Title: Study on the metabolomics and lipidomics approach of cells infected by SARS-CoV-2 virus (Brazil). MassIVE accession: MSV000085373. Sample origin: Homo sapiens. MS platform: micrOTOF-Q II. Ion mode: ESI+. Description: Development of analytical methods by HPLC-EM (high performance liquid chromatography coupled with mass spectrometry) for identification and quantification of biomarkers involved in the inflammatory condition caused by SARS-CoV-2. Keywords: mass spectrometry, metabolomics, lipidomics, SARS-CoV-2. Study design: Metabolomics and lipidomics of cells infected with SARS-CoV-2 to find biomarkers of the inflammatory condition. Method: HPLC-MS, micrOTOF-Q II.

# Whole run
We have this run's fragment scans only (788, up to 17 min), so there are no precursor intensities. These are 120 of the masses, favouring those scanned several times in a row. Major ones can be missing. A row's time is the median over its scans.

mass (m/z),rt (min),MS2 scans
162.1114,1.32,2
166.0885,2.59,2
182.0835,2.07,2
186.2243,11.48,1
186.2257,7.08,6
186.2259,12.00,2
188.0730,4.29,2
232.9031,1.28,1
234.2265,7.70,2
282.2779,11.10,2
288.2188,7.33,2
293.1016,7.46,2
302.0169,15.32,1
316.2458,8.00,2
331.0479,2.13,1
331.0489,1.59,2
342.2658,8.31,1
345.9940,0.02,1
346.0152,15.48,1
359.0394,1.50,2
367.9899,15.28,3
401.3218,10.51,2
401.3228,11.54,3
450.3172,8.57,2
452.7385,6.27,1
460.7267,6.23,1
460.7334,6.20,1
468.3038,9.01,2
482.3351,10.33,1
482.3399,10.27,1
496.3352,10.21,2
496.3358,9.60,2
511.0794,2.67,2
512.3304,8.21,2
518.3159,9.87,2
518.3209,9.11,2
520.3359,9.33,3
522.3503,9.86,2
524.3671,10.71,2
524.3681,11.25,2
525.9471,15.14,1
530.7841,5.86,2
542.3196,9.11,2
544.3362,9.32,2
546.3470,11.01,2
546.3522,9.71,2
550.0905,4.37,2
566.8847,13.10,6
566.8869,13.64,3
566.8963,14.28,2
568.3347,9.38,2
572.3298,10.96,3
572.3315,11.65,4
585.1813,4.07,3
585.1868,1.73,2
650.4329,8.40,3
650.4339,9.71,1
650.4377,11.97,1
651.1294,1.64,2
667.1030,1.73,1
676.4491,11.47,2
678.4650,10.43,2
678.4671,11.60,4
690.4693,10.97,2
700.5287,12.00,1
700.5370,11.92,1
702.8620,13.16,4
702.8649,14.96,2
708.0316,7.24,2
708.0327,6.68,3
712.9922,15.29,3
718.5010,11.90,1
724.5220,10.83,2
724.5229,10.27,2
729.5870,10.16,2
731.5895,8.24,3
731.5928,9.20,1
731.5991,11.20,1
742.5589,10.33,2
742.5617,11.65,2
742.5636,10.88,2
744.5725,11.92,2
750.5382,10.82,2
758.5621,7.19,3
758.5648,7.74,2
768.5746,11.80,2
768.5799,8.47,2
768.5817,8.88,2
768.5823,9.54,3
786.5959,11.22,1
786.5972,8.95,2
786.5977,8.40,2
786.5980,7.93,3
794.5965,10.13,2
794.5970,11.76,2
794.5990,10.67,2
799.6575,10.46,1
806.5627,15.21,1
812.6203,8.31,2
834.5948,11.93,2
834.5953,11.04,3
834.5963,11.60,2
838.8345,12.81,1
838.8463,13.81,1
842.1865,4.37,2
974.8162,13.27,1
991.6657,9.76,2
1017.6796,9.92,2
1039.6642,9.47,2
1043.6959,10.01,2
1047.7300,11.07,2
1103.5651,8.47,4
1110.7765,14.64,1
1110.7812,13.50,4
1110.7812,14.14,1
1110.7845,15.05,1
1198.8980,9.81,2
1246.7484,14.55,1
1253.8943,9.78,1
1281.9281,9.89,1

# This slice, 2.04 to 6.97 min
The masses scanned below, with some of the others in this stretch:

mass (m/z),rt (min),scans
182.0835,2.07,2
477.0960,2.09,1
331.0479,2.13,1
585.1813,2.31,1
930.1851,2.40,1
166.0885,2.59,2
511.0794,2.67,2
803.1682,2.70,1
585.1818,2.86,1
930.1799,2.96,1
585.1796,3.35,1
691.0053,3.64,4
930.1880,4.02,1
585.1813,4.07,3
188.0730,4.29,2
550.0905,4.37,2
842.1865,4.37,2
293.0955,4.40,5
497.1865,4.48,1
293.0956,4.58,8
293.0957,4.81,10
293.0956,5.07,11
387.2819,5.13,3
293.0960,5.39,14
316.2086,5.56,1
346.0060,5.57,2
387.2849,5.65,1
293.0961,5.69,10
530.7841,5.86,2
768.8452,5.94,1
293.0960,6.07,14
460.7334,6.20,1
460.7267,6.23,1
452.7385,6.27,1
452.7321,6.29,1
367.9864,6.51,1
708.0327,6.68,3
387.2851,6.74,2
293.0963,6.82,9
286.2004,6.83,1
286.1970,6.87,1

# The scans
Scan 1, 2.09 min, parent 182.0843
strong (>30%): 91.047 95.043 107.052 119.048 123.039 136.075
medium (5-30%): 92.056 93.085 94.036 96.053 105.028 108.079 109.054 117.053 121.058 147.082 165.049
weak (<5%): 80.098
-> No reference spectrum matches. No formula scored well. Neutral losses: C2H5NO2 to 107.052.

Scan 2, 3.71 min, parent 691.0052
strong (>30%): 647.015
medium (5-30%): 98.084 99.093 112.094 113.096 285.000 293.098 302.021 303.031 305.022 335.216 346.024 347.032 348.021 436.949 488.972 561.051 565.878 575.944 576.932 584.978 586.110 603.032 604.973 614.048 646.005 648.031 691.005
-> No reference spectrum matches. No formula scored well. Neutral losses: CO2 to 647.015. Fragments with one fitting formula: 113.096 C7H13O+.

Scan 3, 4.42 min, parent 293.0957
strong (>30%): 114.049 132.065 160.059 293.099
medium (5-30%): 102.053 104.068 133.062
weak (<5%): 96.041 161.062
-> [M+H]+ of C10H16N2O8: EDTA, O=C(O)CN(CCN(CC(=O)O)CC(=O)O)CC(=O)O. Likely class: Carboxylic acids and derivatives.
Candidates for C10H16N2O8 [M+H]+, with the chance of each: EDTA, O=C(O)CN(CCN(CC(=O)O)CC(=O)O)CC(=O)O (0.94); not listed (0.06)
Peak formulas, by exact mass: 293.099 precursor; 160.059 C6H10NO4+ from *CCN(CC(=O)O)CC(=O)O; 132.065 C5H10NO3+

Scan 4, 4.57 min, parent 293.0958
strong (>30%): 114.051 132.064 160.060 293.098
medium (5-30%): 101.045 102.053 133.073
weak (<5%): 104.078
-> [M+H]+ of C10H16N2O8: EDTA, O=C(O)CN(CCN(CC(=O)O)CC(=O)O)CC(=O)O. Likely class: Carboxylic acids and derivatives.
Candidates for C10H16N2O8 [M+H]+, with the chance of each: EDTA, O=C(O)CN(CCN(CC(=O)O)CC(=O)O)CC(=O)O (0.93); not listed (0.07)
Peak formulas, by exact mass: 293.098 precursor; 160.060 C6H10NO4+ from *CCN(CC(=O)O)CC(=O)O; 132.064 C5H10NO3+; 102.053 C4H8NO2+

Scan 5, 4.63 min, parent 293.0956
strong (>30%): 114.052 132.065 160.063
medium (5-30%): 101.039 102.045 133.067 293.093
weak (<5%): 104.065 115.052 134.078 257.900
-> [M+H]+ of C10H16N2O8: EDTA, O=C(O)CN(CCN(CC(=O)O)CC(=O)O)CC(=O)O.
Candidates for C10H16N2O8 [M+H]+, with the chance of each: EDTA, O=C(O)CN(CCN(CC(=O)O)CC(=O)O)CC(=O)O (0.92); not listed (0.08)
Peak formulas, by exact mass: 160.063 C9H8N2O+•; 132.065 C5H10NO3+; 102.045 C8H6+•

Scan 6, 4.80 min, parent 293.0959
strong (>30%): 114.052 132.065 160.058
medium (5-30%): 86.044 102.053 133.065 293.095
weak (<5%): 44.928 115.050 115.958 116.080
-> [M+H]+ of C10H16N2O8: EDTA, O=C(O)CN(CCN(CC(=O)O)CC(=O)O)CC(=O)O.
Candidates for C10H16N2O8 [M+H]+, with the chance of each: EDTA, O=C(O)CN(CCN(CC(=O)O)CC(=O)O)CC(=O)O (0.94); not listed (0.06)
Peak formulas, by exact mass: 293.095 precursor; 133.065 C9H9O+; 132.065 C5H10NO3+; 102.053 C4H8NO2+

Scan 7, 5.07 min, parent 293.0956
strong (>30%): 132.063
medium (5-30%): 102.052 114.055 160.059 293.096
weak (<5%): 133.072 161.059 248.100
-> Level 2: EDTA | C10H16N2O8 | [M+H]+ | O=C(O)CN(CCN(CC(=O)O)CC(=O)O)CC(=O)O. Compound class: Organic acids and derivatives / Carboxylic acids and derivatives.
Peak formulas, by exact mass: 293.096 precursor; 160.059 C6H10NO4+ from *CCN(CC(=O)O)CC(=O)O; 114.055 C5H8NO2+

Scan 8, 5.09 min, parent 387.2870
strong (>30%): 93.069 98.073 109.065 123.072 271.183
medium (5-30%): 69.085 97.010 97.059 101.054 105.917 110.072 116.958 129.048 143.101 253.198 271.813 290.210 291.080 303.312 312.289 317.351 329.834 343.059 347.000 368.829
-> Tentative composition C25H39O3+. Some main peaks are unassigned, so the spectrum may be mixed.

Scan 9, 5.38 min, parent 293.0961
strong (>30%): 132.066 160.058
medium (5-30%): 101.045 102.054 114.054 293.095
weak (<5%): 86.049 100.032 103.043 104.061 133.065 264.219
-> [M+H]+ of C10H16N2O8: EDTA, O=C(O)CN(CCN(CC(=O)O)CC(=O)O)CC(=O)O. Likely class: Carboxylic acids and derivatives.
Candidates for C10H16N2O8 [M+H]+, with the chance of each: EDTA, O=C(O)CN(CCN(CC(=O)O)CC(=O)O)CC(=O)O (0.94); not listed (0.06)
Peak formulas, by exact mass: 293.095 precursor; 132.066 C8H8N2+•; 114.054 C5H8NO2+; 102.054 C4H8NO2+

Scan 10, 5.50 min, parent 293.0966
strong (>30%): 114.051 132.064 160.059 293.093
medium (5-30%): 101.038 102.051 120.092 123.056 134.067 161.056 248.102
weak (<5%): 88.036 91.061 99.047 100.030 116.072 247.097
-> [M+H]+ of C10H16N2O8: EDTA, O=C(O)CN(CCN(CC(=O)O)CC(=O)O)CC(=O)O. Likely class: Carboxylic acids and derivatives.
Candidates for C10H16N2O8 [M+H]+, with the chance of each: EDTA, O=C(O)CN(CCN(CC(=O)O)CC(=O)O)CC(=O)O (0.92); not listed (0.08)
Peak formulas, by exact mass: 161.056 C5H9N2O4+; 160.059 C6H10NO4+ from *CCN(CC(=O)O)CC(=O)O; 132.064 C5H10NO3+; 123.056 C6H7N2O+; 101.038 C8H5+

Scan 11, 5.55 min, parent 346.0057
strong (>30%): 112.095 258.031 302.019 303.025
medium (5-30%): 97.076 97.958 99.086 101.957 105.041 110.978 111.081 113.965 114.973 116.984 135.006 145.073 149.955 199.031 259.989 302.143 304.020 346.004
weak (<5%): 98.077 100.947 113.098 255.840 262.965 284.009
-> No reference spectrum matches. No formula scored well. Fragments with one fitting formula: 111.081 C7H11O+, 97.076 C5H9N2+.

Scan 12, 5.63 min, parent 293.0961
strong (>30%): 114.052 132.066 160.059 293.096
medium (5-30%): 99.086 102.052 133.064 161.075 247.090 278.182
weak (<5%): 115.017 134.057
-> [M+H]+ of C10H16N2O8: EDTA, O=C(O)CN(CCN(CC(=O)O)CC(=O)O)CC(=O)O. Likely class: Carboxylic acids and derivatives.
Candidates for C10H16N2O8 [M+H]+, with the chance of each: EDTA, O=C(O)CN(CCN(CC(=O)O)CC(=O)O)CC(=O)O (0.93); not listed (0.07)
Peak formulas, by exact mass: 293.096 precursor; 247.090 C9H15N2O6+; 160.059 C6H10NO4+ from *CCN(CC(=O)O)CC(=O)O; 133.064 C9H9O+; 132.066 C5H10NO3+

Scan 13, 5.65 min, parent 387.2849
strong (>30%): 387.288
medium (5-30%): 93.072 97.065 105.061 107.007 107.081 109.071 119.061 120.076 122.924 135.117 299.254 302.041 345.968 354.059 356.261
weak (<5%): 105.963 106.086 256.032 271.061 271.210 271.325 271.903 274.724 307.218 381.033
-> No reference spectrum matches. No formula scored well. Fragments with one fitting formula: 135.117 C10H15+, 106.086 C4H12NO2+.

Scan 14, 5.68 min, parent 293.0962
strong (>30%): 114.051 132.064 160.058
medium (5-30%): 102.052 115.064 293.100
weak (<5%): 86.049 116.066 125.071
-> [M+H]+ of C10H16N2O8: EDTA, O=C(O)CN(CCN(CC(=O)O)CC(=O)O)CC(=O)O. Likely class: Carboxylic acids and derivatives.
Candidates for C10H16N2O8 [M+H]+, with the chance of each: EDTA, O=C(O)CN(CCN(CC(=O)O)CC(=O)O)CC(=O)O (0.93); not listed (0.07)
Peak formulas, by exact mass: 293.100 precursor; 160.058 C6H10NO4+ from *CCN(CC(=O)O)CC(=O)O; 132.064 C5H10NO3+; 125.071 C6H9N2O+

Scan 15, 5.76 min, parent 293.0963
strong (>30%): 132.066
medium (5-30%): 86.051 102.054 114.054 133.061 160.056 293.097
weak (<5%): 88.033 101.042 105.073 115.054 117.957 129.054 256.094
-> [M+H]+ of C10H16N2O8: EDTA, O=C(O)CN(CCN(CC(=O)O)CC(=O)O)CC(=O)O. Likely class: Carboxylic acids and derivatives.
Candidates for C10H16N2O8 [M+H]+, with the chance of each: EDTA, O=C(O)CN(CCN(CC(=O)O)CC(=O)O)CC(=O)O (0.93); not listed (0.07)
Peak formulas, by exact mass: 293.097 precursor; 132.066 C5H10NO3+; 115.054 C9H7+; 114.054 C5H8NO2+; 102.054 C4H8NO2+

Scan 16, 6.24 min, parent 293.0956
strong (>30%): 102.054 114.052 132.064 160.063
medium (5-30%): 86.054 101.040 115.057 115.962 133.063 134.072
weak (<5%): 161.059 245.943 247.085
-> [M+H]+ of C10H16N2O8: EDTA, O=C(O)CN(CCN(CC(=O)O)CC(=O)O)CC(=O)O.
Candidates for C10H16N2O8 [M+H]+, with the chance of each: EDTA, O=C(O)CN(CCN(CC(=O)O)CC(=O)O)CC(=O)O (0.94); not listed (0.06)
Peak formulas, by exact mass: 160.063 C9H8N2O+•; 133.063 C9H9O+; 132.064 C5H10NO3+; 102.054 C4H8NO2+

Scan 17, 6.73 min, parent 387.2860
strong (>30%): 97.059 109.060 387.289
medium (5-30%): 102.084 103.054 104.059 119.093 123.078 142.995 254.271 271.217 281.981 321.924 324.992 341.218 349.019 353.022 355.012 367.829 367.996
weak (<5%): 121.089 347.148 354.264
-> Tentative composition C25H39O3+. Some main peaks are unassigned, so the spectrum may be mixed.

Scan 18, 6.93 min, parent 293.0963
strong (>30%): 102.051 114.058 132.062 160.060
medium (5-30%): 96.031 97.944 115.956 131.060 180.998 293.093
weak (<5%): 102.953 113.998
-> Ion formula C10H17N2O8+; adduct and structure open. A better scan would help confirm this.

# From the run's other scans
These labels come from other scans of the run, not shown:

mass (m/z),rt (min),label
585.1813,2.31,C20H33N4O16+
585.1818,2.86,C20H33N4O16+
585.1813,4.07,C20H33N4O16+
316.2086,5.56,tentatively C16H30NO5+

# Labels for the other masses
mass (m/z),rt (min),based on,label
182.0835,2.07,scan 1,unassigned
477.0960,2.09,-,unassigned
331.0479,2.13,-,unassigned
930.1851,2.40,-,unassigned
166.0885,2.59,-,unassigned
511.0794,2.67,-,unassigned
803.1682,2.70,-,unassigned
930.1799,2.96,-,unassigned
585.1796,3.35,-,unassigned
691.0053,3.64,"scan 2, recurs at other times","unassigned (perhaps background, or a peak's tail)"
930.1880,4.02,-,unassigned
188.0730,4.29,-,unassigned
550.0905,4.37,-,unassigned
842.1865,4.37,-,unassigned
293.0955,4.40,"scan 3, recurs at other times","EDTA, C10H16N2O8 [M+H]+, usually a lab contaminant (perhaps background, or a peak's tail)"
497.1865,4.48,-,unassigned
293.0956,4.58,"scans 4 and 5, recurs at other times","EDTA, C10H16N2O8 [M+H]+, usually a lab contaminant (perhaps background, or a peak's tail)"
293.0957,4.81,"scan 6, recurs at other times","EDTA, C10H16N2O8 [M+H]+, usually a lab contaminant (perhaps background, or a peak's tail)"
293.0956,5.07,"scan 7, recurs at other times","putatively EDTA, C10H16N2O8 [M+H]+, usually a lab contaminant (perhaps background, or a peak's tail)"
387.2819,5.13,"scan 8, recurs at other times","tentatively C25H39O3+ (the spectrum may be mixed) (perhaps background, or a peak's tail)"
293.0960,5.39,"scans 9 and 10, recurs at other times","EDTA, C10H16N2O8 [M+H]+, usually a lab contaminant (perhaps background, or a peak's tail)"
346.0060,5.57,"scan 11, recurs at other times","unassigned (perhaps background, or a peak's tail)"
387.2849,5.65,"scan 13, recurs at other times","unassigned (perhaps background, or a peak's tail)"
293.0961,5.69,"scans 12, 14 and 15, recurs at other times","EDTA, C10H16N2O8 [M+H]+, usually a lab contaminant (perhaps background, or a peak's tail)"
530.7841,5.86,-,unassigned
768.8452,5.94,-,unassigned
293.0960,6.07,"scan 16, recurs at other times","EDTA, C10H16N2O8 [M+H]+, usually a lab contaminant (perhaps background, or a peak's tail)"
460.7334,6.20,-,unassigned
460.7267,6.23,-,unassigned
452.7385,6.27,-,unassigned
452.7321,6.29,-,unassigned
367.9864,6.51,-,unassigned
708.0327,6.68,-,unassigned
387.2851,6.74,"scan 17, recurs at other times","tentatively C25H39O3+ (the spectrum may be mixed) (perhaps background, or a peak's tail)"
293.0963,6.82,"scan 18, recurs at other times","probably C10H17N2O8+ (perhaps background, or a peak's tail)"
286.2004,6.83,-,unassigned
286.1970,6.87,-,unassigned